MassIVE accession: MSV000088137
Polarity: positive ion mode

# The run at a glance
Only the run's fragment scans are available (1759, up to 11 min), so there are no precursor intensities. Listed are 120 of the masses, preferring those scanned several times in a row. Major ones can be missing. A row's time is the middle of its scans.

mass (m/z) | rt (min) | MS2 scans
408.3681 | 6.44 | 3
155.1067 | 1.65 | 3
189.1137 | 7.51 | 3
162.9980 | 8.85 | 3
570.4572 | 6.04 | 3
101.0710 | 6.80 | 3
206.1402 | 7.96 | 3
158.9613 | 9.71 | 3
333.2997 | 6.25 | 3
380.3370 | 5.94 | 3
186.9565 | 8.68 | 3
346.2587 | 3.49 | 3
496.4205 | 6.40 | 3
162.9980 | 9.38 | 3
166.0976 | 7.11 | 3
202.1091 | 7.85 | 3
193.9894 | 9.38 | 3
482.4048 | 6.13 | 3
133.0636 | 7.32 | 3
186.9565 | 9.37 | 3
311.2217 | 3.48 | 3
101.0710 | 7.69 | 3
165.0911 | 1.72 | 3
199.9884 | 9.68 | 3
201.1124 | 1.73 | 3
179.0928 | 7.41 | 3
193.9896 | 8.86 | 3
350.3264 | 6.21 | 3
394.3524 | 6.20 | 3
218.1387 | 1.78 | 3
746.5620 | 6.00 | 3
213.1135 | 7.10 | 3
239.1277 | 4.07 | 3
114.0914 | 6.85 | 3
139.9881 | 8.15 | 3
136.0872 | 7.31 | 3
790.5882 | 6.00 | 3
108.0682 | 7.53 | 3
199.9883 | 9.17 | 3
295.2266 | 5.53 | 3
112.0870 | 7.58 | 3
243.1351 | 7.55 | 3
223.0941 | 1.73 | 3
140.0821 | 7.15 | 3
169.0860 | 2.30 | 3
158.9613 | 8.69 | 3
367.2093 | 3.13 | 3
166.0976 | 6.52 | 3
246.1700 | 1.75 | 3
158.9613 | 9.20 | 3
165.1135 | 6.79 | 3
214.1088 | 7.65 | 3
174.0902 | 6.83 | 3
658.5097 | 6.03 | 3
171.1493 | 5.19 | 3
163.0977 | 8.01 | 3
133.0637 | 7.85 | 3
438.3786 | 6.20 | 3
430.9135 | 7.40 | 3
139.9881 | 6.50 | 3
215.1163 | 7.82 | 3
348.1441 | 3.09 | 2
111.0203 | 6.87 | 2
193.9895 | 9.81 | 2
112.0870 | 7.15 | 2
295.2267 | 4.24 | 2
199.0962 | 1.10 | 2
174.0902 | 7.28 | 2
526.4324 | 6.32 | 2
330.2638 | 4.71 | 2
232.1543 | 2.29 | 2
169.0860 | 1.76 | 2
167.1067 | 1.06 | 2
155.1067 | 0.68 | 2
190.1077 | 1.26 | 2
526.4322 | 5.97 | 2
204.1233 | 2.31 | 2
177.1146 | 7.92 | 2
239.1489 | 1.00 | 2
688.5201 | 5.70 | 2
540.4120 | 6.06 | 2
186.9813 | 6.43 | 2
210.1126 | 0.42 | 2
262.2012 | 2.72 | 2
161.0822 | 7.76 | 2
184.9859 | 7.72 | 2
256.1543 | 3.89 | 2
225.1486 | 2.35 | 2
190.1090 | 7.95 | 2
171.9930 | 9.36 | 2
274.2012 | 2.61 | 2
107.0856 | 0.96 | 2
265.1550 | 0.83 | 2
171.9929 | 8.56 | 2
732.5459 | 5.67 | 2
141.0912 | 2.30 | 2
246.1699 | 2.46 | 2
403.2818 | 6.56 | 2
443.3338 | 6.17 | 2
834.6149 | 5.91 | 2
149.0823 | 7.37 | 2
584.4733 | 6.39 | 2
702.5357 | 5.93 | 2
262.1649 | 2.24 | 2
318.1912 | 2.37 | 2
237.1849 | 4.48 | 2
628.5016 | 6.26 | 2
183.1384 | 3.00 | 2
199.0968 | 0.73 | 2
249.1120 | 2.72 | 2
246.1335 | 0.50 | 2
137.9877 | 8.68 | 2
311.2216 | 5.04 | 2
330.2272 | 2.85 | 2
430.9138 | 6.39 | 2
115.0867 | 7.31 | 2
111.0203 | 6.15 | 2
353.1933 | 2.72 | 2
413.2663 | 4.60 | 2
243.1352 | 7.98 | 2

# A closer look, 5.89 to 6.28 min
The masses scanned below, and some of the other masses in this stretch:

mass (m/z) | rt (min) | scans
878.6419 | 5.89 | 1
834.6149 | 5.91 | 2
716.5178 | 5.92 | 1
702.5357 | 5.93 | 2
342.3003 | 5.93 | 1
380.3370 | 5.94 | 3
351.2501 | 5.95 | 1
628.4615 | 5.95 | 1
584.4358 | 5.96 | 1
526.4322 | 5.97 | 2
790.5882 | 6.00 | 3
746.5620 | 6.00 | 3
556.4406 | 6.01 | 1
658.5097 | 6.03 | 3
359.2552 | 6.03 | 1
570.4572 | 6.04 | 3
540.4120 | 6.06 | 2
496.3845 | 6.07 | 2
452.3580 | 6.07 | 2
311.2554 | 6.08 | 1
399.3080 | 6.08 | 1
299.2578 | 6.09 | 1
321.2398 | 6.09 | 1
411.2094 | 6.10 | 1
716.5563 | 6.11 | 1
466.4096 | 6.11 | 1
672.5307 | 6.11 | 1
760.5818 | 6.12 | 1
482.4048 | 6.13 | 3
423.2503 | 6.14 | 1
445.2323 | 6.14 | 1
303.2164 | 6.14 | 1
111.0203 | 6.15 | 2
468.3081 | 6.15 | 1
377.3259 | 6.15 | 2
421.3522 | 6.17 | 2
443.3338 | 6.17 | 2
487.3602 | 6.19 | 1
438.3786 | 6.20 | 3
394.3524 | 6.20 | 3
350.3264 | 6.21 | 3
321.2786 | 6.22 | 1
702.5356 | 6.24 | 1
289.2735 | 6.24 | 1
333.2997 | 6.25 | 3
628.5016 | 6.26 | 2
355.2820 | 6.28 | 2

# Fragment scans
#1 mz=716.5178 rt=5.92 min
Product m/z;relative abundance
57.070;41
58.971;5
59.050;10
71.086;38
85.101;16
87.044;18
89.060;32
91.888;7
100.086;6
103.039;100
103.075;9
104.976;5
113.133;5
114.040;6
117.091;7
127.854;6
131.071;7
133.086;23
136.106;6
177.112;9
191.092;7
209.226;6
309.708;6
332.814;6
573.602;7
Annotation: Ion C35H74NO13+, likely [M+NH4]+ of C35H70O13; structure open. (p = 0.90).
Peaks:
  57.070: C4H9+
  59.050: C3H7O+
  71.086: C5H11+
  85.101: C6H13+
  87.044: C4H7O2+
  89.060: C4H9O2+
  103.039: C4H7O3+
  103.075: C5H11O2+
  113.133: C8H17+
  117.091: C6H13O2+
  131.071: C6H11O3+
  133.086: C6H13O3+
  177.112: C8H17O4+
  191.092: C8H15O5+
  209.226: C15H29+
Structure candidates for C35H70O13 [M+NH4]+, most likely first:
  CCCCCCCCCCCCCOCCOCCOCCOCCOCCOCCOCCOCCOCCOCCOCC(=O)O (0.49)
  none of these (0.51)

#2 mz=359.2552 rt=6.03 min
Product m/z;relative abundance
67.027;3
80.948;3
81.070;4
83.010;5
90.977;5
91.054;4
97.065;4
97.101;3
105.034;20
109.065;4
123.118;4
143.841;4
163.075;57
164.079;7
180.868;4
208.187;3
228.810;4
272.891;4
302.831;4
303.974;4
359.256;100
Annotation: Best ion formula, uncertain: C21H36NaO3+. This scan alone may not settle the call. (p = 0.77).
Peaks:
  81.070: C6H9+
  83.010: C2H4NaO2+
  91.054: C7H7+
  97.065: C6H9O+
  97.101: C7H13+
  105.034: C7H5O+
  109.065: C7H9O+
  123.118: C9H15+
  163.075: C10H11O2+
  359.256: precursor

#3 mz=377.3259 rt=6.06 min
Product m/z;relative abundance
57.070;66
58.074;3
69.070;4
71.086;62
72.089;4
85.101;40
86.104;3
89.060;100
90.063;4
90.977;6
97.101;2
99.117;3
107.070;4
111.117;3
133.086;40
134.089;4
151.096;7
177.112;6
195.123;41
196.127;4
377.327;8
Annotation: [M+H]+ of C21H44O5; a weak lead is 2-[2-[2-(2-tridecoxyethoxy)ethoxy]ethoxy]ethanol, CCCCCCCCCCCCCOCCOCCOCCOCCO or something close to it. (p = 0.58). Class: Organooxygen compounds.
Peaks:
  57.070: C4H9+
  71.086: C5H11+
  85.101: C6H13+
  107.070: C4H11O3+
  151.096: C6H15O4+
  195.123: C8H19O5+ loss of C13H26
  377.327: precursor

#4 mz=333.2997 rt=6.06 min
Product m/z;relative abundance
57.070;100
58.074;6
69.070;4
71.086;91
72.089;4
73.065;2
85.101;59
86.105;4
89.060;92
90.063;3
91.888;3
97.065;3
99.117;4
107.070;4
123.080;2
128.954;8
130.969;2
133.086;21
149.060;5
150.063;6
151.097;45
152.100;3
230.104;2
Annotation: [M+H]+ of C19H40O4; a weak lead is 2-[2-(2-tridecoxyethoxy)ethoxy]ethanol, CCCCCCCCCCCCCOCCOCCOCCO or something close to it. (p = 0.64). Class: Organooxygen compounds.
Peaks:
  57.070: C4H9+
  71.086: C5H11+
  85.101: C6H13+
  99.117: C7H15+
  151.097: C6H15O4+ loss of C13H26

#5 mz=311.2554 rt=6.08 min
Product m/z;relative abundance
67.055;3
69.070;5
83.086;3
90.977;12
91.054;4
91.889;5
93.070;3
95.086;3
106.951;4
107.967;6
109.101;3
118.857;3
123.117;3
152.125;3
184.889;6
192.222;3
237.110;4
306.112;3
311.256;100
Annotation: The ion is C17H36NaO3+. Another ion of the same compound would help confirm this.

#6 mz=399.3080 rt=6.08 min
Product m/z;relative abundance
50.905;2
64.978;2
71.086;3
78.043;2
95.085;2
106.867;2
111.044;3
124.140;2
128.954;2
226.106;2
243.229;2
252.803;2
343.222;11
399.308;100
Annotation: Elutes with scan 3, and the two masses fit one molecule, C21H44O5, as [M+H]+ there and [M+Na]+ here. The ion is then C21H44NaO5+.

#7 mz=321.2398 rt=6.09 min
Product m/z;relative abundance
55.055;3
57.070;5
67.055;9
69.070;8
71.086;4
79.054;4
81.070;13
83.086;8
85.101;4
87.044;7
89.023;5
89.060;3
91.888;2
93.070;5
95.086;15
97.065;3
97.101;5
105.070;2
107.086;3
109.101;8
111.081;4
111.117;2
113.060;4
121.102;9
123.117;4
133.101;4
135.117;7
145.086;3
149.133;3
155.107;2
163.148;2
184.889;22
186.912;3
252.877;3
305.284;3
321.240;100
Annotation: Ion C18H34NaO3+, likely [M+Na]+ of C18H34O3; structure open. (p = 0.78). Class: Fatty Acyls. Another ion of the same compound would help confirm this.
Peaks:
  55.055: C4H7+
  57.070: C4H9+
  67.055: C5H7+
  69.070: C5H9+
  71.086: C5H11+
  79.054: C6H7+
  81.070: C6H9+
  83.086: C6H11+
  85.101: C6H13+
  87.044: C4H7O2+
  89.023: C3H5O3+
  93.070: C7H9+
  95.086: C7H11+
  97.065: C6H9O+
  97.101: C7H13+
  105.070: C8H9+
  107.086: C8H11+
  109.101: C8H13+
  111.081: C7H11O+
  111.117: C8H15+
  113.060: C6H9O2+
  121.102: C9H13+
  123.117: C9H15+ loss of C9H19NaO3
  133.101: C10H13+
  135.117: C10H15+
  145.086: C7H13O3+ loss of C11H21Na
  149.133: C11H17+
  155.107: C9H15O2+ loss of C9H19NaO
  163.148: C12H19+
  321.240: precursor

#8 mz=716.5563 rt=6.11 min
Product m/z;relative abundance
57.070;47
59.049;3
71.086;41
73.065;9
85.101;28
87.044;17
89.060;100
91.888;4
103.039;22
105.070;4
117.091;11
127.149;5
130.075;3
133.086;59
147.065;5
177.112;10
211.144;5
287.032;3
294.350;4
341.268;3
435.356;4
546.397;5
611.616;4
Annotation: Low-mass fragments fit 133.086 C6H13O3+, 117.091 C6H13O2+, 103.039 C4H7O3+, 89.060 C4H9O2+, 87.044 C4H7O2+, 85.101 C6H13+, 73.065 C4H9O+, 71.086 C5H11+, 57.070 C4H9+. Often a marker: 133.086 (polyethylene glycol unit), 89.060 (polyethylene glycol unit); isomers are possible. Formula: undetermined. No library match.

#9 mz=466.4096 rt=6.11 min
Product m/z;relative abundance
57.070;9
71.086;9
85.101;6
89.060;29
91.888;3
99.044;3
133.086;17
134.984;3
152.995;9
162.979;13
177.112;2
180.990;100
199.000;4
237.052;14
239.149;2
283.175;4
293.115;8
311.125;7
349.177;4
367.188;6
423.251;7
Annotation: Ion C25H56NO6+, likely [M+NH4]+ of C25H52O6; structure open. Some main peaks are unassigned, so the spectrum may be mixed.

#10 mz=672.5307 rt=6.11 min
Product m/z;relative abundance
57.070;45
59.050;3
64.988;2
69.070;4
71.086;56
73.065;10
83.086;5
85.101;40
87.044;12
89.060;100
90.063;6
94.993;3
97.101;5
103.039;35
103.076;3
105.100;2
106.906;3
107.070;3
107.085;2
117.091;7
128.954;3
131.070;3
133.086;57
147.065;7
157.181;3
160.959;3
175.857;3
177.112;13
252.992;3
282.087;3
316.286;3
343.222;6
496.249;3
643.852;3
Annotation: Low-mass fragments fit 147.065 C6H11O4+, 133.086 C6H13O3+, 117.091 C6H13O2+, 103.039 C4H7O3+, 89.060 C4H9O2+, 87.044 C4H7O2+, 85.101 C6H13+, 83.086 C6H11+, 73.065 C4H9O+, 71.086 C5H11+, 57.070 C4H9+. Often a marker: 133.086 (polyethylene glycol unit), 89.060 (polyethylene glycol unit); isomers are possible. Formula: undetermined. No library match.

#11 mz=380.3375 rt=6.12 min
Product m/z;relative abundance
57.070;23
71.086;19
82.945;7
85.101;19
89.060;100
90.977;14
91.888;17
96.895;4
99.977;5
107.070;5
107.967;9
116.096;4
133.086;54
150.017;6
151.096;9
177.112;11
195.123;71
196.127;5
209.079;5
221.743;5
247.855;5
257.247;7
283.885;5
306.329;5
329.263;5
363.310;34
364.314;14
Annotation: [M+NH4]+ of C20H42O5; probably 3,6,9,12-Tetraoxatetracosan-1-ol, CCCCCCCCCCCCOCCOCCOCCOCCO or a near isomer. (p = 0.81). Class: Organooxygen compounds.
Peaks:
  57.070: C4H9+
  71.086: C5H11+
  85.101: C6H13+
  107.070: C4H11O3+
  151.096: C6H15O4+
  195.123: C8H19O5+ loss of C12H27N
  363.310: C20H43O5+ loss of NH3

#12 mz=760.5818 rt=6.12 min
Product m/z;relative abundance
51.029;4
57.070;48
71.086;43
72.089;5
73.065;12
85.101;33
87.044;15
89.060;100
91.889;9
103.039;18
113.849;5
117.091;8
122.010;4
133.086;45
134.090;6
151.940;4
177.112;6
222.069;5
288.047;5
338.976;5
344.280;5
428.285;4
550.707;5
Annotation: Low-mass fragments fit 133.086 C6H13O3+, 117.091 C6H13O2+, 103.039 C4H7O3+, 89.060 C4H9O2+, 87.044 C4H7O2+, 85.101 C6H13+, 73.065 C4H9O+, 71.086 C5H11+, 57.070 C4H9+. Often a marker: 133.086 (polyethylene glycol unit), 89.060 (polyethylene glycol unit); isomers are possible. Formula: undetermined. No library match.

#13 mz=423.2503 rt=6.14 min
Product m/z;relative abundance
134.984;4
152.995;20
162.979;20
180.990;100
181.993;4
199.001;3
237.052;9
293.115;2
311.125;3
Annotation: Tentatively dibutyl 2-dibutoxyphosphorylbutanedioate, CCCCOC(=O)CC(C(=O)OCCCC)P(=O)(OCCCC)OCCCC (C20H39O7P, [M+H]+). (p = 0.64). Class: Organic phosphonic acids and derivatives.
Peaks:
  134.984: C3H4O4P+
  152.995: C3H6O5P+
  162.979: C4H4O5P+
  180.990: C4H6O6P+
  237.052: C8H14O6P+ loss of C12H26O
Structure candidates for C20H39O7P [M+H]+, most likely first:
  dibutyl 2-dibutoxyphosphorylbutanedioate, CCCCOC(=O)CC(C(=O)OCCCC)P(=O)(OCCCC)OCCCC (0.64)
  none of these (0.36)

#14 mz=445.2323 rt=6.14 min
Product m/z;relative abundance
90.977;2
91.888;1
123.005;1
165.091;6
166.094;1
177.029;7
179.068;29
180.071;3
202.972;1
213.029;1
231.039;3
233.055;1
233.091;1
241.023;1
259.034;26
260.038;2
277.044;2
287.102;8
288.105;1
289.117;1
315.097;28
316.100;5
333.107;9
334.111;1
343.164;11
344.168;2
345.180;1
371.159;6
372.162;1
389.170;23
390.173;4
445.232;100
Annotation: Appears at about the same time as scan 13, and the two masses fit one molecule, C20H39O7P, as [M+H]+ there and [M+Na]+ here. Tentatively dibutyl 2-dibutoxyphosphorylbutanedioate, CCCCOC(=O)CC(C(=O)OCCCC)P(=O)(OCCCC)OCCCC (C20H39O7P, [M+Na]+). (p = 0.53). Class: Organic phosphonic acids and derivatives.
Peaks:
  165.091: C10H13O2+
  177.029: C4H11NaO4P+
  179.068: C8H12NaO3+
  213.029: C7H11NaO4P+
  231.039: C7H13NaO5P+
  233.091: C8H19NaO4P+
  259.034: C8H13NaO6P+ loss of C12H26O
  277.044: C8H15NaO7P+ loss of C12H24
  287.102: C11H21NaO5P+ loss of C9H18O2
  289.117: C11H23NaO5P+ loss of C9H16O2
  315.097: C12H21NaO6P+ loss of C8H18O
  333.107: C12H23NaO7P+ loss of C8H16
  343.164: C15H29NaO5P+ loss of C5H10O2
  371.159: C16H29NaO6P+ loss of C4H10O
  389.170: C16H31NaO7P+ loss of C4H8
  445.232: precursor
Structure candidates for C20H39O7P [M+Na]+, most likely first:
  dibutyl 2-dibutoxyphosphorylbutanedioate, CCCCOC(=O)CC(C(=O)OCCCC)P(=O)(OCCCC)OCCCC (0.53)
  CC(C)COC(=O)CC(C(=O)OCC(C)C)P(=O)(OCC(C)C)OCC(C)C (in silico) (0.06)
  none of these (0.41)

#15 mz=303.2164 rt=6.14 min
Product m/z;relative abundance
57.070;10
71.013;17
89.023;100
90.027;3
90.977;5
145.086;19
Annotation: Tentatively dibutyl 2-butoxybutanedioate, CCCCOC(=O)CC(OCCCC)C(=O)OCCCC (C16H30O5, [M+H]+). (p = 0.60).
Peaks:
  57.070: C4H9+
  71.013: C3H3O2+
  89.023: C3H5O3+
  145.086: C7H13O3+ loss of C9H18O2
Structure candidates for C16H30O5 [M+H]+, most likely first:
  dibutyl 2-butoxybutanedioate, CCCCOC(=O)CC(OCCCC)C(=O)OCCCC (0.60)
  bis(2-methylpropyl) 2-(2-methylpropoxy)butanedioate, CC(C)COC(=O)CC(OCC(C)C)C(=O)OCC(C)C (0.09)
  none of these (0.31)

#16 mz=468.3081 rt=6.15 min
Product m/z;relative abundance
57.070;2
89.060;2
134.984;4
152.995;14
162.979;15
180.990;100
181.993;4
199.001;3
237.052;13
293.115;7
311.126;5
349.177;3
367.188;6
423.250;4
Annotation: Ion C22H47NO7P+, likely [M+NH4]+ of C22H43O7P; structure open. (p = 0.74).
Peaks:
  134.984: C3H4O4P+
  152.995: C3H6O5P+
  162.979: C4H4O5P+
  180.990: C4H6O6P+
  237.052: C8H14O6P+
  311.126: C12H24O7P+ loss of C10H23N
  367.188: C16H32O7P+ loss of C6H15N

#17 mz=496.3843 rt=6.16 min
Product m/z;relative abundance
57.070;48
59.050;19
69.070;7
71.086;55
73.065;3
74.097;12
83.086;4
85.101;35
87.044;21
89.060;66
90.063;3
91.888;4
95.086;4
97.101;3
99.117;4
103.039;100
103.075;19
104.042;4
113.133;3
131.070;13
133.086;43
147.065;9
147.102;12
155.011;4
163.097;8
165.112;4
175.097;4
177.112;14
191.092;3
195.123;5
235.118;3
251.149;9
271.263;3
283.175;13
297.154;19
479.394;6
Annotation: [M+NH4]+ of C25H50O8; a weak lead is CCCCCCCCCCCCCOCCOCCOCCOCCOCCOCC(=O)O or something close to it. (p = 0.59). Class: Carboxylic acids and derivatives.
Peaks:
  57.070: C4H9+
  59.050: C3H7O+
  69.070: C5H9+
  71.086: C5H11+
  83.086: C6H11+
  85.101: C6H13+
  87.044: C4H7O2+
  89.060: C4H9O2+
  99.117: C7H15+
  103.039: C4H7O3+
  103.075: C5H11O2+
  131.070: C6H11O3+
  133.086: C6H13O3+
  147.065: C6H11O4+
  147.102: C7H15O3+
  163.097: C7H15O4+
  165.112: C7H17O4+
  177.112: C8H17O4+
  195.123: C8H19O5+
  251.149: C11H23O6+
  283.175: C12H27O7+
  297.154: C12H25O8+ loss of C13H29N

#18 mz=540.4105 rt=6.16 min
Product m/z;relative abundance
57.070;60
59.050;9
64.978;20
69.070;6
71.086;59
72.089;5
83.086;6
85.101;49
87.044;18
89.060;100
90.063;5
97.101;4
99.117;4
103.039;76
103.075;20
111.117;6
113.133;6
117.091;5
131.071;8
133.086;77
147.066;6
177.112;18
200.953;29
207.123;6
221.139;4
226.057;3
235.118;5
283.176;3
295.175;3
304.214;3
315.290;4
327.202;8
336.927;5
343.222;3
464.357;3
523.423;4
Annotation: [M+NH4]+ of C27H54O9; a weak lead is CCCCCCCCCCCCCOCCOCCOCCOCCOCCOCCOCC(=O)O or something close to it. (p = 0.66). Class: Carboxylic acids and derivatives.
Peaks:
  57.070: C4H9+
  59.050: C3H7O+
  69.070: C5H9+
  71.086: C5H11+
  83.086: C6H11+
  85.101: C6H13+
  87.044: C4H7O2+
  89.060: C4H9O2+
  103.039: C4H7O3+
  103.075: C5H11O2+
  111.117: C8H15+
  113.133: C8H17+
  117.091: C6H13O2+
  131.071: C6H11O3+
  133.086: C6H13O3+
  147.066: C6H11O4+
  177.112: C8H17O4+
  207.123: C9H19O5+
  221.139: C10H21O5+
  235.118: C10H19O6+
  327.202: C14H31O8+

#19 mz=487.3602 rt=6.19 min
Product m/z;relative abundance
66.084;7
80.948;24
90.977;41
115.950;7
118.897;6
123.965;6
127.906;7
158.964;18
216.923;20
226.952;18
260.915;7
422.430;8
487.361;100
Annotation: The ion is C25H52NaO7+. Another ion of the same compound would help confirm this. Some main peaks are unassigned, so the spectrum may be mixed.

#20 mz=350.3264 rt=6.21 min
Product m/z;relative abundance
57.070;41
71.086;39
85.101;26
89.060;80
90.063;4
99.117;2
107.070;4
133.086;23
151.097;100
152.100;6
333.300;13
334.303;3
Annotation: Elutes with scan 4, and together they fit one molecule, C19H40O4, as [M+H]+ there and [M+NH4]+ here. [M+NH4]+ of C19H40O4; a weak lead is 2-[2-(2-tridecoxyethoxy)ethoxy]ethanol, CCCCCCCCCCCCCOCCOCCOCCO or something close to it. (p = 0.59). Class: Organooxygen compounds.
Peaks:
  57.070: C4H9+
  71.086: C5H11+
  85.101: C6H13+
  151.097: C6H15O4+ loss of C13H29N
  333.300: C19H41O4+ loss of NH3

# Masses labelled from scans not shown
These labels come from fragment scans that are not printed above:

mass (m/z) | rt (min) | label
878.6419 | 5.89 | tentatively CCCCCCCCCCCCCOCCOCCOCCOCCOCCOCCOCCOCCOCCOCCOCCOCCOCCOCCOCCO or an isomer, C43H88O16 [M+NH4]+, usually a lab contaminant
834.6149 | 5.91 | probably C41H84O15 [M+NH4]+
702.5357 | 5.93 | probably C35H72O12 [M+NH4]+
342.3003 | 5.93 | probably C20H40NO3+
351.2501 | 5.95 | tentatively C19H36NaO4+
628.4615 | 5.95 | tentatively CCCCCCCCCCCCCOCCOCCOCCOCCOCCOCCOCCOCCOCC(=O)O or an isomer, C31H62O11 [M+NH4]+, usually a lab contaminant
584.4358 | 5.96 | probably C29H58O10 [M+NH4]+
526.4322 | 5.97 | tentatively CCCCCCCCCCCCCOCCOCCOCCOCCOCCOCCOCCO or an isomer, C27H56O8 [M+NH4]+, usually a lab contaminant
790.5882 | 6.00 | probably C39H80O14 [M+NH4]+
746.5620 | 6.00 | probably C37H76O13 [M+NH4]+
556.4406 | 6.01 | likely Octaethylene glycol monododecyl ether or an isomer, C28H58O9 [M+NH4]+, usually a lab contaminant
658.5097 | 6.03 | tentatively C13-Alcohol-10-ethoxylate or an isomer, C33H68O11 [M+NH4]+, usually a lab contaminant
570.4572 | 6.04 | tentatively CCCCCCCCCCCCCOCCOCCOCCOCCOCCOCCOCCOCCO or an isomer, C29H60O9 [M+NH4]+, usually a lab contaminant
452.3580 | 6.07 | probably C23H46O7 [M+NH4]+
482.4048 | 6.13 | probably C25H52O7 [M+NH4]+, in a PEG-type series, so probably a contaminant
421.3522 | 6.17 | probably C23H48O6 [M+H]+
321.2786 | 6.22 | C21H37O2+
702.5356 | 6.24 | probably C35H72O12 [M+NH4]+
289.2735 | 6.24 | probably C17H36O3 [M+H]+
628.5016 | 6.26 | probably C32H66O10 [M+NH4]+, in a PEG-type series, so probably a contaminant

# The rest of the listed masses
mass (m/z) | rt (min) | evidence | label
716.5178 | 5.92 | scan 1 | probably C35H70O13 [M+NH4]+
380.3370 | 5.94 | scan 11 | likely 3,6,9,12-Tetraoxatetracosan-1-ol or an isomer, C20H42O5 [M+NH4]+, usually a lab contaminant
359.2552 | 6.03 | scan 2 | tentatively C21H36NaO3+
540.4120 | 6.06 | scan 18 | tentatively CCCCCCCCCCCCCOCCOCCOCCOCCOCCOCCOCC(=O)O or an isomer, C27H54O9 [M+NH4]+, usually a lab contaminant
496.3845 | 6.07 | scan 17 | tentatively CCCCCCCCCCCCCOCCOCCOCCOCCOCCOCC(=O)O or an isomer, C25H50O8 [M+NH4]+, usually a lab contaminant
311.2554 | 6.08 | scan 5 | probably C17H36NaO3+, in a PEG-type series, so probably a contaminant
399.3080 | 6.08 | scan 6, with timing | probably [M+Na]+ of the molecule that gives 377.3259 (C21H44O5), usually a lab contaminant
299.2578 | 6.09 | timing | probably [M+H]+ of the molecule that gives 321.2398 (C18H34O3)
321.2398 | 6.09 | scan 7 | probably C18H34O3 [M+Na]+
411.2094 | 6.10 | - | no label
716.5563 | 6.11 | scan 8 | no label
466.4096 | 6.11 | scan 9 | probably C25H52O6 [M+NH4]+ (the spectrum may be mixed)
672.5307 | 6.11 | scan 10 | no label
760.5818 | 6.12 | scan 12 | no label
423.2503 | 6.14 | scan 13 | tentatively dibutyl 2-dibutoxyphosphorylbutanedioate, C20H39O7P [M+H]+, usually a lab contaminant
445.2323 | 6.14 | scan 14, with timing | probably [M+Na]+ of the molecule that gives 423.2503 (tentatively dibutyl 2-dibutoxyphosphorylbutanedioate), usually a lab contaminant
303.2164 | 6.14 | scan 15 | tentatively dibutyl 2-butoxybutanedioate, C16H30O5 [M+H]+, usually a lab contaminant
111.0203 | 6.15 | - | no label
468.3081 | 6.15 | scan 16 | probably C22H43O7P [M+NH4]+
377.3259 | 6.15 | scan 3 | tentatively 2-[2-[2-(2-tridecoxyethoxy)ethoxy]ethoxy]ethanol or an isomer, C21H44O5 [M+H]+, usually a lab contaminant
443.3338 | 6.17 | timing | probably [M+Na]+ of the molecule that gives 421.3522 (C23H48O6)
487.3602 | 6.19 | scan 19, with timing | probably [M+Na]+ of the molecule that gives 482.4048 (C25H52O7), in a PEG-type series, so probably a contaminant
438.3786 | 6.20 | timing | probably [M+NH4]+ of the molecule that gives 421.3522 (C23H48O6)
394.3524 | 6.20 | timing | probably [M+NH4]+ of the molecule that gives 377.3259 (C21H44O5), usually a lab contaminant
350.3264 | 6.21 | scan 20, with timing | probably [M+NH4]+ of the molecule that gives 333.2997 (tentatively 2-[2-(2-tridecoxyethoxy)ethoxy]ethanol or an isomer), usually a lab contaminant
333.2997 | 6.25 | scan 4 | tentatively 2-[2-(2-tridecoxyethoxy)ethoxy]ethanol or an isomer, C19H40O4 [M+H]+, usually a lab contaminant
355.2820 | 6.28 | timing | probably [M+Na]+ of the molecule that gives 333.2997 (tentatively 2-[2-(2-tridecoxyethoxy)ethoxy]ethanol or an isomer), usually a lab contaminant

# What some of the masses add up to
- At 6.09 min, 2 masses probably come from one molecule, C18H34O3: 321.2398 [M+Na]+ and 299.2578 [M+H]+.
- At 6.13 min, 2 masses probably come from one molecule, C25H52O7, in a PEG-type series, so probably a contaminant: 482.4048 [M+NH4]+ and 487.3602 [M+Na]+.
- At 6.14 min, 2 masses probably come from one molecule, tentatively dibutyl 2-dibutoxyphosphorylbutanedioate (C20H39O7P), usually a lab contaminant: 423.2503 [M+H]+ and 445.2323 [M+Na]+.
- At 6.15 min, 3 masses probably come from one molecule, tentatively 2-[2-[2-(2-tridecoxyethoxy)ethoxy]ethoxy]ethanol or an isomer (C21H44O5), usually a lab contaminant: 377.3259 [M+H]+, 399.3080 [M+Na]+ and 394.3524 [M+NH4]+.
- At 6.17 min, 3 masses probably come from one molecule, C23H48O6: 421.3522 [M+H]+, 443.3338 [M+Na]+ and 438.3786 [M+NH4]+.
- At 6.25 min, 3 masses probably come from one molecule, tentatively 2-[2-(2-tridecoxyethoxy)ethoxy]ethanol or an isomer (C19H40O4), usually a lab contaminant: 333.2997 [M+H]+, 355.2820 [M+Na]+ and 350.3264 [M+NH4]+.